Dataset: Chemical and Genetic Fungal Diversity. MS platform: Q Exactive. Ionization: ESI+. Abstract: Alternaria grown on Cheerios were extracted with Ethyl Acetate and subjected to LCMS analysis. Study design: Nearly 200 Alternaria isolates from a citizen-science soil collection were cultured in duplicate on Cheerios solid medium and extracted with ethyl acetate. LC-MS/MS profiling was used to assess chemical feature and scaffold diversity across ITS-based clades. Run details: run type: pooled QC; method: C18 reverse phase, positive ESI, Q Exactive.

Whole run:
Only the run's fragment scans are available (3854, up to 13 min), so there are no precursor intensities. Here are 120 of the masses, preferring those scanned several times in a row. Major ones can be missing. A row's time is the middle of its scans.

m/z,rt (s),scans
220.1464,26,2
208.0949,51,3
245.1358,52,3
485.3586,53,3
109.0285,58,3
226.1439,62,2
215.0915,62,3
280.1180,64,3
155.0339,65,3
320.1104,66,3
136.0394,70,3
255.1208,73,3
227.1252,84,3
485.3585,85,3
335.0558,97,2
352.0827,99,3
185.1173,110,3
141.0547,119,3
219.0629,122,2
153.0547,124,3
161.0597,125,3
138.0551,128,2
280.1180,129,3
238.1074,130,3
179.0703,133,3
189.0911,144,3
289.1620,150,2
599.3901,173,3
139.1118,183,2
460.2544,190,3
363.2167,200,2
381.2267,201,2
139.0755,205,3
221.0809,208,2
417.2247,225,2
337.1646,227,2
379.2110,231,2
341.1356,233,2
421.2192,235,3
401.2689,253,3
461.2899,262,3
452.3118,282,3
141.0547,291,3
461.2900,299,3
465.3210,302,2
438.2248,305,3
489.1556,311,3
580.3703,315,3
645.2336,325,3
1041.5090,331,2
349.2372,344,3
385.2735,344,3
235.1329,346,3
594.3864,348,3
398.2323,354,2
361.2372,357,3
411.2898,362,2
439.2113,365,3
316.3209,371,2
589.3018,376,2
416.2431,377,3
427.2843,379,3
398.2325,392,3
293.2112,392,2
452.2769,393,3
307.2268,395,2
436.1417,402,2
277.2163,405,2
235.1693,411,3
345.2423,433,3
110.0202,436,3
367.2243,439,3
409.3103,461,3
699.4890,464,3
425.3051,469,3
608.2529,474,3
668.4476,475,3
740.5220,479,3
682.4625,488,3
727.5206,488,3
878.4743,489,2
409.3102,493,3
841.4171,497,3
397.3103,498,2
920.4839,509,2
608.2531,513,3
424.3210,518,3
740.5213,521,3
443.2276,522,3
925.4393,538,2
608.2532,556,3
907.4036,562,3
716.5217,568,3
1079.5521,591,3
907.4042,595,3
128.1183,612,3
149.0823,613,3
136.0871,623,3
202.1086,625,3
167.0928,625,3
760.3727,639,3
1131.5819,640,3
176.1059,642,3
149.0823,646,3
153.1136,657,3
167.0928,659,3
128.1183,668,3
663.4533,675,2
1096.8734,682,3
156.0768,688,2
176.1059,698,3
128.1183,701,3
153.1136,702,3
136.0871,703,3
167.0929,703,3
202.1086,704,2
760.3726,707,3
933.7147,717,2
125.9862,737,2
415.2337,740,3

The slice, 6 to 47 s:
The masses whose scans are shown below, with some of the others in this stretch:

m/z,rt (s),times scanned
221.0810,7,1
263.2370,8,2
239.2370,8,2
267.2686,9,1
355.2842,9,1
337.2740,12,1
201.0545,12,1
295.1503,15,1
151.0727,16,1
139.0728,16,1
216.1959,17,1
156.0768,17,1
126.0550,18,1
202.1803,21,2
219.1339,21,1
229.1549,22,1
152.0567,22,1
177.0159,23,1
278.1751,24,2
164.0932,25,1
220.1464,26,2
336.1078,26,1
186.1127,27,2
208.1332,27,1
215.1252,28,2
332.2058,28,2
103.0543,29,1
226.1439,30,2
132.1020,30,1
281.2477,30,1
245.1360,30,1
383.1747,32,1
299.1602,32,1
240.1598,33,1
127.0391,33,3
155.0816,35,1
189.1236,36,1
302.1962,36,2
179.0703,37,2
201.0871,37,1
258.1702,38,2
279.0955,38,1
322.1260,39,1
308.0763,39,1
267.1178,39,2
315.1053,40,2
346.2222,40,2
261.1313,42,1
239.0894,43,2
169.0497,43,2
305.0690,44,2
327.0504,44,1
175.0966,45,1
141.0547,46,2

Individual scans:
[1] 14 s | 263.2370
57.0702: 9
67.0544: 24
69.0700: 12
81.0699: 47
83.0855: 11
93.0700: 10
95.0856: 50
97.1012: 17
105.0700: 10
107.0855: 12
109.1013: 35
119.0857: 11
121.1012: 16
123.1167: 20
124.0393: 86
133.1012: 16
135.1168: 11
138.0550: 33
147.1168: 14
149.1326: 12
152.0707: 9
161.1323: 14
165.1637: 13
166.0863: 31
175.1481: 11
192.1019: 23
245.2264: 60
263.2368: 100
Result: Composition C18H31O+; not identified further. Estimated probability 1.00.
Assigned peaks:
m/z 57.0702 C4H9+
m/z 67.0544 C5H7+ (loss of C13H24O)
m/z 69.0700 C5H9+ (loss of C13H22O)
m/z 81.0699 C6H9+ (loss of C12H22O)
m/z 83.0855 C6H11+ (loss of C12H20O)
m/z 93.0700 C7H9+ (loss of C11H22O)
m/z 95.0856 C7H11+ (loss of C11H20O)
m/z 97.1012 C7H13+ (loss of C11H18O)
m/z 105.0700 C8H9+ (loss of C10H22O)
m/z 107.0855 C8H11+ (loss of C10H20O)
m/z 109.1013 C8H13+ (loss of C10H18O)
m/z 119.0857 C9H11+ (loss of C9H20O)
m/z 121.1012 C9H13+ (loss of C9H18O)
m/z 123.1167 C9H15+ (loss of C9H16O)
m/z 133.1012 C10H13+ (loss of C8H18O)
m/z 135.1168 C10H15+ (loss of C8H16O)
m/z 147.1168 C11H15+ (loss of C7H16O)
m/z 149.1326 C11H17+ (loss of C7H14O)
m/z 161.1323 C12H17+ (loss of C6H14O)
m/z 165.1637 C12H21+ (loss of C6H10O)
m/z 175.1481 C13H19+ (loss of C5H12O)
m/z 245.2264 C18H29+ (loss of H2O)
m/z 263.2368 precursor

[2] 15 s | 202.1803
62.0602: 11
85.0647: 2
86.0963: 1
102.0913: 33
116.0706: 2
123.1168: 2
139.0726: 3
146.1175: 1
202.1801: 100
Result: Likely 4-Hydroxy-1-(2-hydroxyethyl)-2,2,6,6-tetramethylpiperidine, CC1(C)CC(O)CC(C)(C)N1CCO (C11H23NO2, [M+H]+). Estimated probability 0.77. Likely class: Piperidines.
Assigned peaks:
m/z 62.0602 C2H8NO+ (loss of C9H16O)
m/z 85.0647 C5H9O+ (loss of C6H15NO)
m/z 102.0913 C5H12NO+ (loss of C6H12O)
m/z 116.0706 C5H10NO2+ (loss of C6H14)
m/z 123.1168 C9H15+
m/z 146.1175 C7H16NO2+ (loss of C4H8)
m/z 202.1801 precursor
Structure candidates for C11H23NO2 [M+H]+, most likely first:
4-Hydroxy-1-(2-hydroxyethyl)-2,2,6,6-tetramethylpiperidine, CC1(C)CC(O)CC(C)(C)N1CCO (0.77)
1-(2-hydroxyethyl)-2,2,5,6-tetramethylpiperidin-4-ol, CC1C(O)CC(C)(C)N(CCO)C1C (0.04)
1-(2-hydroxyethyl)-2,2,5,5-tetramethylpiperidin-4-ol, CC1(C)CN(CCO)C(C)(C)CC1O (0.04)
something else (0.15)

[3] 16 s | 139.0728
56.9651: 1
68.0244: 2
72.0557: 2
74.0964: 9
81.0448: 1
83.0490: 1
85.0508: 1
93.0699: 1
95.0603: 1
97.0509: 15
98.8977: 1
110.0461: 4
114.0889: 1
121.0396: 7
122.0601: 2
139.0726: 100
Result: Composition C4H7N6+; not identified further. May be an in-source fragment. Estimated probability 0.97.

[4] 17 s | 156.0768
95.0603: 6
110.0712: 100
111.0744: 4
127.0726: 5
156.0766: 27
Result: C6H9N3O2, seen as [M+H]+; assigned to histidine, NC(Cc1c[nH]cn1)C(=O)O. Estimated probability 0.90. Likely class: Carboxylic acids and derivatives.
Assigned peaks:
m/z 95.0603 C5H7N2+ (loss of CH3NO2)
m/z 110.0712 C5H8N3+ histidine immonium
m/z 156.0766 precursor
Structure candidates for C6H9N3O2 [M+H]+, most likely first:
histidine, NC(Cc1c[nH]cn1)C(=O)O (0.90)
something else (0.10)

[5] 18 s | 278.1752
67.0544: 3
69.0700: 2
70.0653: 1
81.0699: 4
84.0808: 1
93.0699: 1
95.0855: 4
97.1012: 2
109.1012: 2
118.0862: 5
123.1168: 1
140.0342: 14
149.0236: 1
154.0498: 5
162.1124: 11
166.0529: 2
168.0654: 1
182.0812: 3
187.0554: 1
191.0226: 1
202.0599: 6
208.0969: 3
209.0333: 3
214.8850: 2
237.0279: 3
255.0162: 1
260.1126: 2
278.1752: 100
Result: Ion formula probably C16H24NO3+. Estimated probability 0.88.
Assigned peaks:
m/z 67.0544 C5H7+
m/z 69.0700 C5H9+
m/z 70.0653 C4H8N+
m/z 81.0699 C6H9+ (loss of C10H15NO3)
m/z 84.0808 C5H10N+ (loss of C11H14O3)
m/z 93.0699 C7H9+ (loss of C9H15NO3)
m/z 95.0855 C7H11+ (loss of C9H13NO3)
m/z 97.1012 C7H13+ (loss of C9H11NO3)
m/z 109.1012 C8H13+ (loss of C8H11NO3)
m/z 118.0862 C5H12NO2+ (loss of C11H12O)
m/z 123.1168 C9H15+ (loss of C7H9NO3)
m/z 140.0342 C6H6NO3+ (loss of C10H18)
m/z 149.0236 C8H5O3+ (loss of C8H19N)
m/z 154.0498 C7H8NO3+ (loss of C9H16)
m/z 162.1124 C7H16NO3+ (loss of C9H8)
m/z 168.0654 C8H10NO3+ (loss of C8H14)
m/z 182.0812 C9H12NO3+ (loss of C7H12)
m/z 208.0969 C11H14NO3+ (loss of C5H10)
m/z 278.1752 precursor
Structure candidates for C16H23NO3 [M+H]+, most likely first:
Cordypyridone B, C=CC1(C)CC(C)CC(C)C1c1c(O)ccn(O)c1=O (0.32)
CC1CC(C)C2c3c(ccn(O)c3=O)OC(C)C2(C)C1 (0.07)
something else (0.61)

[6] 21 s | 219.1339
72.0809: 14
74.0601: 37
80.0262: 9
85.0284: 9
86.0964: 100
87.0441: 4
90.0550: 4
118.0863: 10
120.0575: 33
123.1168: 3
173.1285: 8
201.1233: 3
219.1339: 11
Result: Ion C9H19N2O4+, likely [M+H]+ of C9H18N2O4; structure open. Estimated probability 0.97. Likely class: Carboxylic acids and derivatives.
Assigned peaks:
m/z 72.0809 C4H10N+ (loss of C5H9NO4)
m/z 74.0601 C3H8NO+ (loss of C6H11NO3)
m/z 85.0284 C4H5O2+ (loss of C5H14N2O2)
m/z 86.0964 C5H12N+ (loss of C4H7NO4)
m/z 87.0441 C4H7O2+ (loss of C5H12N2O2)
m/z 118.0863 C5H12NO2+ (loss of C4H7NO2)
m/z 120.0575 C8H8O+•
m/z 173.1285 C8H17N2O2+ (loss of CH2O2)
m/z 219.1339 precursor
Structure candidates for C9H18N2O4 [M+H]+, most likely first:
Leu-Ser, CC(C)CC(N)C(=O)NC(CO)C(=O)O (0.15)
isoleucylserine, CCC(C)C(N)C(=O)NC(CO)C(=O)O (0.07)
something else (0.78)

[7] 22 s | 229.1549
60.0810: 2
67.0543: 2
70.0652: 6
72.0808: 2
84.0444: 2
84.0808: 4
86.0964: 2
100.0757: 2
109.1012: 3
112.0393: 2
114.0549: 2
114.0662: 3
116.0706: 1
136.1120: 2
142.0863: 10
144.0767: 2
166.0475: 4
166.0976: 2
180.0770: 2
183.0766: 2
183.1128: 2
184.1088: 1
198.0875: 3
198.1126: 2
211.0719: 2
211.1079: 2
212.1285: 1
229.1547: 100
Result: Ion formula probably C11H21N2O3+. Estimated probability 0.59.
Assigned peaks:
m/z 60.0810 C3H10N+ (loss of C8H11NO3)
m/z 67.0543 C5H7+ (loss of C6H14N2O3)
m/z 70.0652 C4H8N+ (loss of C7H13NO3)
m/z 72.0808 C4H10N+ (loss of C7H11NO3)
m/z 84.0444 C4H6NO+ (loss of C7H15NO2)
m/z 84.0808 C5H10N+ (loss of C6H11NO3)
m/z 86.0964 C5H12N+ (loss of C6H9NO3)
m/z 100.0757 C5H10NO+ (loss of C6H11NO2)
m/z 109.1012 C8H13+ (loss of C3H8N2O3)
m/z 112.0393 C5H6NO2+ (loss of C6H15NO)
m/z 114.0549 C5H8NO2+ (loss of C6H13NO)
m/z 116.0706 C5H10NO2+ (loss of C6H11NO)
m/z 136.1120 C9H14N+ (loss of C2H7NO3)
m/z 142.0863 C7H12NO2+ (loss of C4H9NO)
m/z 183.1128 C9H15N2O2+ (loss of C2H6O)
m/z 198.1126 C10H16NO3+ (loss of CH5N)
m/z 212.1285 C11H18NO3+ (loss of NH3)
m/z 229.1547 precursor

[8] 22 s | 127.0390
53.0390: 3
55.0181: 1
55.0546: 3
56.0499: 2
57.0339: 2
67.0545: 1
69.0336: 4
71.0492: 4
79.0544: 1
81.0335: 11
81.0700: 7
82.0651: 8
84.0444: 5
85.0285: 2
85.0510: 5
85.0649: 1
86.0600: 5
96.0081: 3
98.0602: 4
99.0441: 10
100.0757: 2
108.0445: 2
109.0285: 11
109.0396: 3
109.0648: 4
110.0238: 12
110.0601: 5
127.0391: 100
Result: Composition C6H7O3+; not identified further.

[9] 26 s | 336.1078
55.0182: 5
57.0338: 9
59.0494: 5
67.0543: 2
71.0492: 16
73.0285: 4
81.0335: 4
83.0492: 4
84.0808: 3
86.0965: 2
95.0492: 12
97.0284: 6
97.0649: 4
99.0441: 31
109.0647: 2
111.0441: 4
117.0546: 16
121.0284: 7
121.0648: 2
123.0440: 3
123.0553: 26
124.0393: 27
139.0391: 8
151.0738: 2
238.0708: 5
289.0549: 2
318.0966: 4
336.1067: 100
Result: Composition C16H18NO7+; not identified further. Estimated probability 0.93.
Assigned peaks:
m/z 55.0182 C3H3O+
m/z 57.0338 C3H5O+
m/z 59.0494 C3H7O+
m/z 67.0543 C5H7+
m/z 71.0492 C4H7O+
m/z 73.0285 C3H5O2+
m/z 81.0335 C5H5O+
m/z 83.0492 C5H7O+
m/z 84.0808 C5H10N+
m/z 86.0965 C5H12N+
m/z 95.0492 C6H7O+
m/z 97.0284 C5H5O2+
m/z 97.0649 C6H9O+
m/z 99.0441 C5H7O2+
m/z 109.0647 C7H9O+
m/z 111.0441 C6H7O2+
m/z 117.0546 C5H9O3+
m/z 121.0284 C7H5O2+
m/z 121.0648 C8H9O+
m/z 123.0440 C7H7O2+
m/z 124.0393 C6H6NO2+
m/z 139.0391 C7H7O3+ (loss of C9H11NO4)
m/z 238.0708 C11H12NO5+ (loss of C5H6O2)
m/z 318.0966 C16H16NO6+ (loss of H2O)
m/z 336.1067 precursor

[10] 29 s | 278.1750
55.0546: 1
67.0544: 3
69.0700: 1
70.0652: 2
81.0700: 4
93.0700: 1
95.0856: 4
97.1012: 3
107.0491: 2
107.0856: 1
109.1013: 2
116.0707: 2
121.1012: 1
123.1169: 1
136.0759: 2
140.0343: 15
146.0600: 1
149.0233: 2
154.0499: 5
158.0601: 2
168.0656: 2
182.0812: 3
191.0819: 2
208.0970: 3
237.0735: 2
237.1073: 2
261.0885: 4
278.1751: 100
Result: Ion C16H24NO3+, likely [M+H]+ of C16H23NO3; structure open. Estimated probability 0.86.
Assigned peaks:
m/z 55.0546 C4H7+
m/z 67.0544 C5H7+
m/z 69.0700 C5H9+
m/z 70.0652 C4H8N+
m/z 81.0700 C6H9+ (loss of C10H15NO3)
m/z 93.0700 C7H9+ (loss of C9H15NO3)
m/z 95.0856 C7H11+ (loss of C9H13NO3)
m/z 97.1012 C7H13+ (loss of C9H11NO3)
m/z 107.0491 C7H7O+ (loss of C9H17NO2)
m/z 107.0856 C8H11+ (loss of C8H13NO3)
m/z 109.1013 C8H13+ (loss of C8H11NO3)
m/z 116.0707 C5H10NO2+ (loss of C11H14O)
m/z 121.1012 C9H13+ (loss of C7H11NO3)
m/z 123.1169 C9H15+ (loss of C7H9NO3)
m/z 136.0759 C8H10NO+ (loss of C8H14O2)
m/z 140.0343 C6H6NO3+ (loss of C10H18)
m/z 146.0600 C9H8NO+ (loss of C7H16O2)
m/z 149.0233 C8H5O3+ (loss of C8H19N)
m/z 154.0499 C7H8NO3+ (loss of C9H16)
m/z 168.0656 C8H10NO3+ (loss of C8H14)
m/z 182.0812 C9H12NO3+ (loss of C7H12)
m/z 208.0970 C11H14NO3+ (loss of C5H10)
m/z 278.1751 precursor
Structure candidates for C16H23NO3 [M+H]+, most likely first:
Cordypyridone B, C=CC1(C)CC(C)CC(C)C1c1c(O)ccn(O)c1=O (0.33)
CC1CC(C)C2c3c(ccn(O)c3=O)OC(C)C2(C)C1 (0.16)
C=CCC1CC(C)CC(C)C1c1c(O)ccn(O)c1=O (0.12)
Hypocrellutin A, CC1CC(C)C2c3c(ccn(O)c3=O)OC(C)(C1)C2C (0.10)
something else (0.29)

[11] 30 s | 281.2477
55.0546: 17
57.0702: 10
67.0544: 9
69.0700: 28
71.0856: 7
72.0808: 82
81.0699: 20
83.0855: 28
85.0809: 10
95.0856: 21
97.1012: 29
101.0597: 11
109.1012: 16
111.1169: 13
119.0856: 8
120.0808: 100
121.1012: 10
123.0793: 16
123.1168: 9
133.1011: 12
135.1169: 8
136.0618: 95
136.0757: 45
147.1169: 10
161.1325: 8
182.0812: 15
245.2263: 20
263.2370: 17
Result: Losses from the precursor: H2O to 263.2370, 2 H2O to 245.2263. Small ions: 135.1169 C10H15+, 123.1168 C9H15+, 121.1012 C9H13+, 111.1169 C8H15+, 109.1012 C8H13+, 101.0597 C5H9O2+, 97.1012 C7H13+, 95.0856 C7H11+, 83.0855 C6H11+, 81.0699 C6H9+, 72.0808 C4H10N+, 71.0856 C5H11+, 69.0700 C5H9+, 67.0544 C5H7+, 57.0702 C4H9+, 55.0546 C4H7+.

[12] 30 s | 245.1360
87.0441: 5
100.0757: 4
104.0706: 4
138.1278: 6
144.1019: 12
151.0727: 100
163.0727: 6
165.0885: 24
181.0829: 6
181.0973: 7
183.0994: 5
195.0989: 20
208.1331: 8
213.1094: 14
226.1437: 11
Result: Ion formula probably C8H17N6O3+. A better scan would help confirm this. Estimated probability 0.64.
Assigned peaks:
m/z 87.0441 C4H7O2+ (loss of C4H10N6O)
m/z 104.0706 C4H10NO2+ (loss of C4H7N5O)
m/z 163.0727 C6H7N6+
m/z 165.0885 C6H9N6+
m/z 181.0829 C6H9N6O+
m/z 183.0994 C6H11N6O+ (loss of C2H6O2)
m/z 195.0989 C7H11N6O+
m/z 213.1094 C7H13N6O2+ (loss of CH4O)
Structure candidates for C8H16N6O3 [M+H]+, most likely first:
COCNc1nc(NCO)nc(NCOC)n1 (0.21)
COCN(COC)c1nc(N)nc(NCO)n1 (0.10)
something else (0.69)

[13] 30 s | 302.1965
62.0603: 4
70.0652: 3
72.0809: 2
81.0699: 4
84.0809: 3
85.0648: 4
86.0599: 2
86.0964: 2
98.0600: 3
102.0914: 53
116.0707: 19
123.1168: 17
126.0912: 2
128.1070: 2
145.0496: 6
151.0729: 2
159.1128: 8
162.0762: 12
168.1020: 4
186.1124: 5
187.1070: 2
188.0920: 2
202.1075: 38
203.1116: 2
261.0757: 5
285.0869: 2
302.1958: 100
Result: Tentatively CC1(C)CC(O)CC(C)(C)N1CCOC(=O)CCC(=O)O or a related isomer (C15H27NO5, [M+H]+). Estimated probability 0.51.
Assigned peaks:
m/z 62.0603 C2H8NO+
m/z 70.0652 C4H8N+
m/z 81.0699 C6H9+
m/z 84.0809 C5H10N+
m/z 85.0648 C5H9O+
m/z 98.0600 C5H8NO+
m/z 102.0914 C5H12NO+
m/z 116.0707 C5H10NO2+ (loss of C10H18O3)
m/z 123.1168 C9H15+ (loss of C6H13NO5)
m/z 145.0496 C6H9O4+ (loss of C9H19NO)
m/z 162.0762 C6H12NO4+ (loss of C9H16O)
m/z 168.1020 C9H14NO2+ (loss of C6H14O3)
m/z 186.1124 C9H16NO3+ (loss of C6H12O2)
m/z 202.1075 C9H16NO4+ (loss of C6H12O)
m/z 302.1958 precursor
Structure candidates for C15H27NO5 [M+H]+, most likely first:
CC1(C)CC(O)CC(C)(C)N1CCOC(=O)CCC(=O)O (0.35)
CC1(C)CC(OC(=O)CCC(=O)O)CC(C)(C)N1CCO (0.05)
CC1(C)CC(O)CC(C)(C)N1CCOC(=O)CCOC=O (0.03)
something else (0.57)

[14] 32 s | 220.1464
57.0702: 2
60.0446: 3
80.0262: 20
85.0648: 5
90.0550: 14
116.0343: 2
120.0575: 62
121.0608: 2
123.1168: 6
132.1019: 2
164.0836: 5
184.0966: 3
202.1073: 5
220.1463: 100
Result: Ion C11H23ClNO+, likely [M+H]+ of C11H22ClNO; structure open. Estimated probability 0.79. Likely class: Piperidines.
Assigned peaks:
m/z 60.0446 C2H6NO+ (loss of C9H17Cl)
m/z 80.0262 C2H7ClN+ (loss of C9H16O)
m/z 85.0648 C5H9O+ (loss of C6H14ClN)
m/z 120.0575 C5H11ClN+ (loss of C6H12O)
m/z 123.1168 C9H15+
m/z 164.0836 C7H15ClNO+ (loss of C4H8)
m/z 220.1463 precursor
Structure candidates for C11H22ClNO [M+H]+, most likely first:
CC1(C)CC(O)CC(C)(C)N1CCCl (in silico) (0.18)
something else (0.82)

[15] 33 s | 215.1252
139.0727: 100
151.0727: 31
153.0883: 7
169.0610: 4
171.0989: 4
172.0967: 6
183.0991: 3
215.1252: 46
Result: [M+H]+ of C7H14N6O2; best candidate, uncertain: 2-N,4-N-bis(methoxymethyl)-1,3,5-triazine-2,4,6-triamine, COCNc1nc(N)nc(NCOC)n1. Estimated probability 0.67. Likely class: Triazines.
Structure candidates for C7H14N6O2 [M+H]+, most likely first:
2-N,4-N-bis(methoxymethyl)-1,3,5-triazine-2,4,6-triamine, COCNc1nc(N)nc(NCOC)n1 (0.67)
2-N,2-N-bis(methoxymethyl)-1,3,5-triazine-2,4,6-triamine, COCN(COC)c1nc(N)nc(N)n1 (0.10)
something else (0.23)

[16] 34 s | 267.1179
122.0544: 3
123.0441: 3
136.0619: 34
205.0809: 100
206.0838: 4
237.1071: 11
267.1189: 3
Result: Ion C8H16N6NaO3+, likely [M+Na]+ of C8H16N6O3; structure open. Estimated probability 0.78.
Assigned peaks:
m/z 136.0619 C5H6N5+
m/z 205.0809 C6H10N6NaO+ (loss of C2H6O2)
m/z 237.1071 C7H14N6NaO2+ (loss of CH2O)
m/z 267.1189 precursor
Structure candidates for C8H16N6O3 [M+Na]+, most likely first:
COCN(COC)c1nc(N)nc(NCO)n1 (0.47)
COCNc1nc(NCO)nc(NCOC)n1 (0.10)
COCNc1nc(N)nc(N(CO)COC)n1 (0.05)
something else (0.38)

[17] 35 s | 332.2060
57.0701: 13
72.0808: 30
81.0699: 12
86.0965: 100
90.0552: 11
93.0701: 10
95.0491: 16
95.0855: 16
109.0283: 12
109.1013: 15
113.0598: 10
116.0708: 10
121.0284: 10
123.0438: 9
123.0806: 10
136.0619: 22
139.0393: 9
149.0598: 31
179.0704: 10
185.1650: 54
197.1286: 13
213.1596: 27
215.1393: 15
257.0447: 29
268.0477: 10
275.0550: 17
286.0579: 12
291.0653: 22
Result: Ion formula probably C16H30NO6+. A better scan would help confirm this. Estimated probability 0.75.
Assigned peaks:
m/z 57.0701 C4H9+
m/z 81.0699 C6H9+
m/z 93.0701 C7H9+
m/z 95.0491 C6H7O+
m/z 95.0855 C7H11+
m/z 109.0283 C6H5O2+
m/z 109.1013 C8H13+
m/z 113.0598 C6H9O2+
m/z 121.0284 C7H5O2+
m/z 123.0438 C7H7O2+
m/z 123.0806 C8H11O+
m/z 139.0393 C7H7O3+
m/z 149.0598 C9H9O2+
m/z 179.0704 C10H11O3+

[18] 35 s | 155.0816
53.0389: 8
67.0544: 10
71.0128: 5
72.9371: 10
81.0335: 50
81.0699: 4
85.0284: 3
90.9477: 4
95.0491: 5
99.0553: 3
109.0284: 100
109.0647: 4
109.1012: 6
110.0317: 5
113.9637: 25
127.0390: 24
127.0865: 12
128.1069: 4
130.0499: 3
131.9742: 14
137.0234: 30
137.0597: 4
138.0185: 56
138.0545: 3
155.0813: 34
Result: Composition C7H11N2O2+; not identified further. This ion alone may not settle the call. Estimated probability 0.94.
Assigned peaks:
m/z 53.0389 C4H5+ (loss of C3H6N2O2)
m/z 67.0544 C5H7+ (loss of C2H4N2O2)
m/z 71.0128 C3H3O2+ (loss of C4H8N2)
m/z 81.0335 C5H5O+ (loss of C2H6N2O)
m/z 81.0699 C6H9+ (loss of CH2N2O2)
m/z 95.0491 C6H7O+ (loss of CH4N2O)
m/z 109.0284 C6H5O2+ (loss of CH6N2)
m/z 127.0865 C6H11N2O+ (loss of CO)
m/z 155.0813 precursor

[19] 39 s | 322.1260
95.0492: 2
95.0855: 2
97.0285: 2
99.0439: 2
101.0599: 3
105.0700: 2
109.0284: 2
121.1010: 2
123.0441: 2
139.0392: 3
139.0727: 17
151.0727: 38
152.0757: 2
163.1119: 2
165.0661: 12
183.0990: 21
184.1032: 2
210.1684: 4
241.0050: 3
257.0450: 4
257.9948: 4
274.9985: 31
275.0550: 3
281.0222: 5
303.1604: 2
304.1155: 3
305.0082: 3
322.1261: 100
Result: Composition C14H21NNaO6+; not identified further. This ion alone may not settle the call. Estimated probability 0.96.
Assigned peaks:
m/z 95.0492 C6H7O+
m/z 95.0855 C7H11+
m/z 97.0285 C5H5O2+
m/z 99.0439 C5H7O2+
m/z 101.0599 C5H9O2+
m/z 105.0700 C8H9+
m/z 109.0284 C6H5O2+
m/z 121.1010 C9H13+
m/z 123.0441 C7H7O2+ (loss of C7H14NNaO4)
m/z 139.0392 C7H7O3+ (loss of C7H14NNaO3)
m/z 139.0727 C6H12NaO2+ (loss of C8H9NO4)
m/z 151.0727 C7H12NaO2+ (loss of C7H9NO4)
m/z 163.1119 C11H15O+ (loss of C3H6NNaO5)
m/z 183.0990 C8H16NaO3+ (loss of C6H5NO3)
m/z 304.1155 C14H19NNaO5+ (loss of H2O)
m/z 322.1261 precursor

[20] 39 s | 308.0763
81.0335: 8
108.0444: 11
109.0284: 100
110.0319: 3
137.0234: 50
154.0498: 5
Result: Composition C14H14NO7+; not identified further. Estimated probability 0.99.
Assigned peaks:
m/z 81.0335 C5H5O+
m/z 108.0444 C6H6NO+
m/z 109.0284 C6H5O2+ (loss of C8H9NO5)
m/z 137.0234 C7H5O3+ (loss of C7H9NO4)
m/z 154.0498 C7H8NO3+ (loss of C7H6O4)

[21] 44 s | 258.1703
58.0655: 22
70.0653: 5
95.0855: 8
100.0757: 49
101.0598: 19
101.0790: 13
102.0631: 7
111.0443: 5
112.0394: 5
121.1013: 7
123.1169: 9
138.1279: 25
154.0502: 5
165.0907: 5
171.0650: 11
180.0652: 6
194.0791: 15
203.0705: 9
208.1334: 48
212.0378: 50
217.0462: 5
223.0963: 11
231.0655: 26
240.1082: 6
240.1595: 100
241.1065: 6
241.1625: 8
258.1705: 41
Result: Composition C13H24NO4+; not identified further. A better scan would help confirm this. Estimated probability 0.92.
Assigned peaks:
m/z 58.0655 C3H8N+
m/z 70.0653 C4H8N+ (loss of C9H16O4)
m/z 95.0855 C7H11+ (loss of C6H13NO4)
m/z 100.0757 C5H10NO+ (loss of C8H14O3)
m/z 101.0598 C5H9O2+ (loss of C8H15NO2)
m/z 111.0443 C6H7O2+ (loss of C7H17NO2)
m/z 112.0394 C5H6NO2+ (loss of C8H18O2)
m/z 121.1013 C9H13+ (loss of C4H11NO4)
m/z 123.1169 C9H15+ (loss of C4H9NO4)
m/z 138.1279 C9H16N+ (loss of C4H8O4)
m/z 165.0907 C10H13O2+
m/z 171.0650 C8H11O4+ (loss of C5H13N)
m/z 208.1334 C12H18NO2+
m/z 240.1595 C13H22NO3+ (loss of H2O)
m/z 258.1705 precursor

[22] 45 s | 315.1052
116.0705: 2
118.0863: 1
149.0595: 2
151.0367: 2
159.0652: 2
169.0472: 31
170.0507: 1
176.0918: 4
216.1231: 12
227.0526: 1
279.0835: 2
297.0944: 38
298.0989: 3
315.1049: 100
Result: Composition C12H20NaO8+; not identified further. Estimated probability 0.96.
Assigned peaks:
m/z 149.0595 C9H9O2+
m/z 151.0367 C6H8NaO3+ (loss of C6H12O5)
m/z 159.0652 C7H11O4+ (loss of C5H9NaO4)
m/z 169.0472 C6H10NaO4+ (loss of C6H10O4)
m/z 297.0944 C12H18NaO7+ (loss of H2O)
m/z 315.1049 precursor

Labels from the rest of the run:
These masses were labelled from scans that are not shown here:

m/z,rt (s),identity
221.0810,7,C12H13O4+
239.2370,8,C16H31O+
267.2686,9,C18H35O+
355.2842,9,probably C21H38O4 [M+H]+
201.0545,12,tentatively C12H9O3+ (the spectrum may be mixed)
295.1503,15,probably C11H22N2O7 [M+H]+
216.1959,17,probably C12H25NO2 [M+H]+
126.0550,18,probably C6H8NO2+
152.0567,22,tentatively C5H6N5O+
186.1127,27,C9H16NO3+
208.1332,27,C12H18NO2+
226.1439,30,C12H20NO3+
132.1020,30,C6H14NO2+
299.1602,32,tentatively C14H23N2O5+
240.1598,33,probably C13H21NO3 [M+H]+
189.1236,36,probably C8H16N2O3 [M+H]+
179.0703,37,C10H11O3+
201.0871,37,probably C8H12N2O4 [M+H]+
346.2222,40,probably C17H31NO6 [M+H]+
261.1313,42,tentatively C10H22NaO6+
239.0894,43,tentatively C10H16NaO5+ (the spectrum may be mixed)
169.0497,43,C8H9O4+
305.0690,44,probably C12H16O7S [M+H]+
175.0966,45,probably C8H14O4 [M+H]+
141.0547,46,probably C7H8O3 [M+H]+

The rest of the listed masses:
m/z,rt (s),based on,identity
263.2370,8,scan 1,C18H31O+
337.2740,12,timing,probably [M+H-H2O]+ of the molecule that gives 355.2842 (C21H38O4)
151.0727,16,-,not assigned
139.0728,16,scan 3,C4H7N6+
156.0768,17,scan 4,"histidine, C6H9N3O2 [M+H]+"
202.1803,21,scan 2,"likely 4-Hydroxy-1-(2-hydroxyethyl)-2,2,6,6-tetramethylpiperidine, C11H23NO2 [M+H]+, usually a lab contaminant"
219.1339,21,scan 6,probably C9H18N2O4 [M+H]+
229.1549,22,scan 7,tentatively C11H21N2O3+
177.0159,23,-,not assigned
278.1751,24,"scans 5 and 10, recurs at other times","probably C16H23NO3 [M+H]+ (perhaps background, or a peak's tail)"
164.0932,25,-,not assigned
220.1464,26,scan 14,probably C11H22ClNO [M+H]+
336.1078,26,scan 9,C16H18NO7+
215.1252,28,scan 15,"tentatively 2-N,4-N-bis(methoxymethyl)-1,3,5-triazine-2,4,6-triamine, C7H14N6O2 [M+H]+, usually a lab contaminant"
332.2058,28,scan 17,tentatively C16H30NO6+
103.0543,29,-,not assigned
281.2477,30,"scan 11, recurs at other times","not assigned (perhaps background, or a peak's tail)"
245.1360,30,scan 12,tentatively C8H17N6O3+
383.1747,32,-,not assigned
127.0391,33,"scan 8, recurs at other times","probably C6H7O3+ (perhaps background, or a peak's tail)"
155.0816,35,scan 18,probably C7H11N2O2+
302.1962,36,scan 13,"tentatively CC1(C)CC(O)CC(C)(C)N1CCOC(=O)CCC(=O)O or an isomer, C15H27NO5 [M+H]+, usually a lab contaminant"
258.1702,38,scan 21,probably C13H24NO4+
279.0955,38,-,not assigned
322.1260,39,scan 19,probably C14H21NNaO6+
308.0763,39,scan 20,C14H14NO7+
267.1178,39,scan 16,probably C8H16N6O3 [M+Na]+
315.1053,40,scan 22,C12H20NaO8+
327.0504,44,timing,probably [M+Na]+ of the molecule that gives 305.0690 (C12H16O7S)

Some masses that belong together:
- At 9 s, 2 masses probably come from one molecule, C21H38O4: 355.2842 [M+H]+ and 337.2740 [M+H-H2O]+.
- At 44 s, 2 masses probably come from one molecule, C12H16O7S: 305.0690 [M+H]+ and 327.0504 [M+Na]+.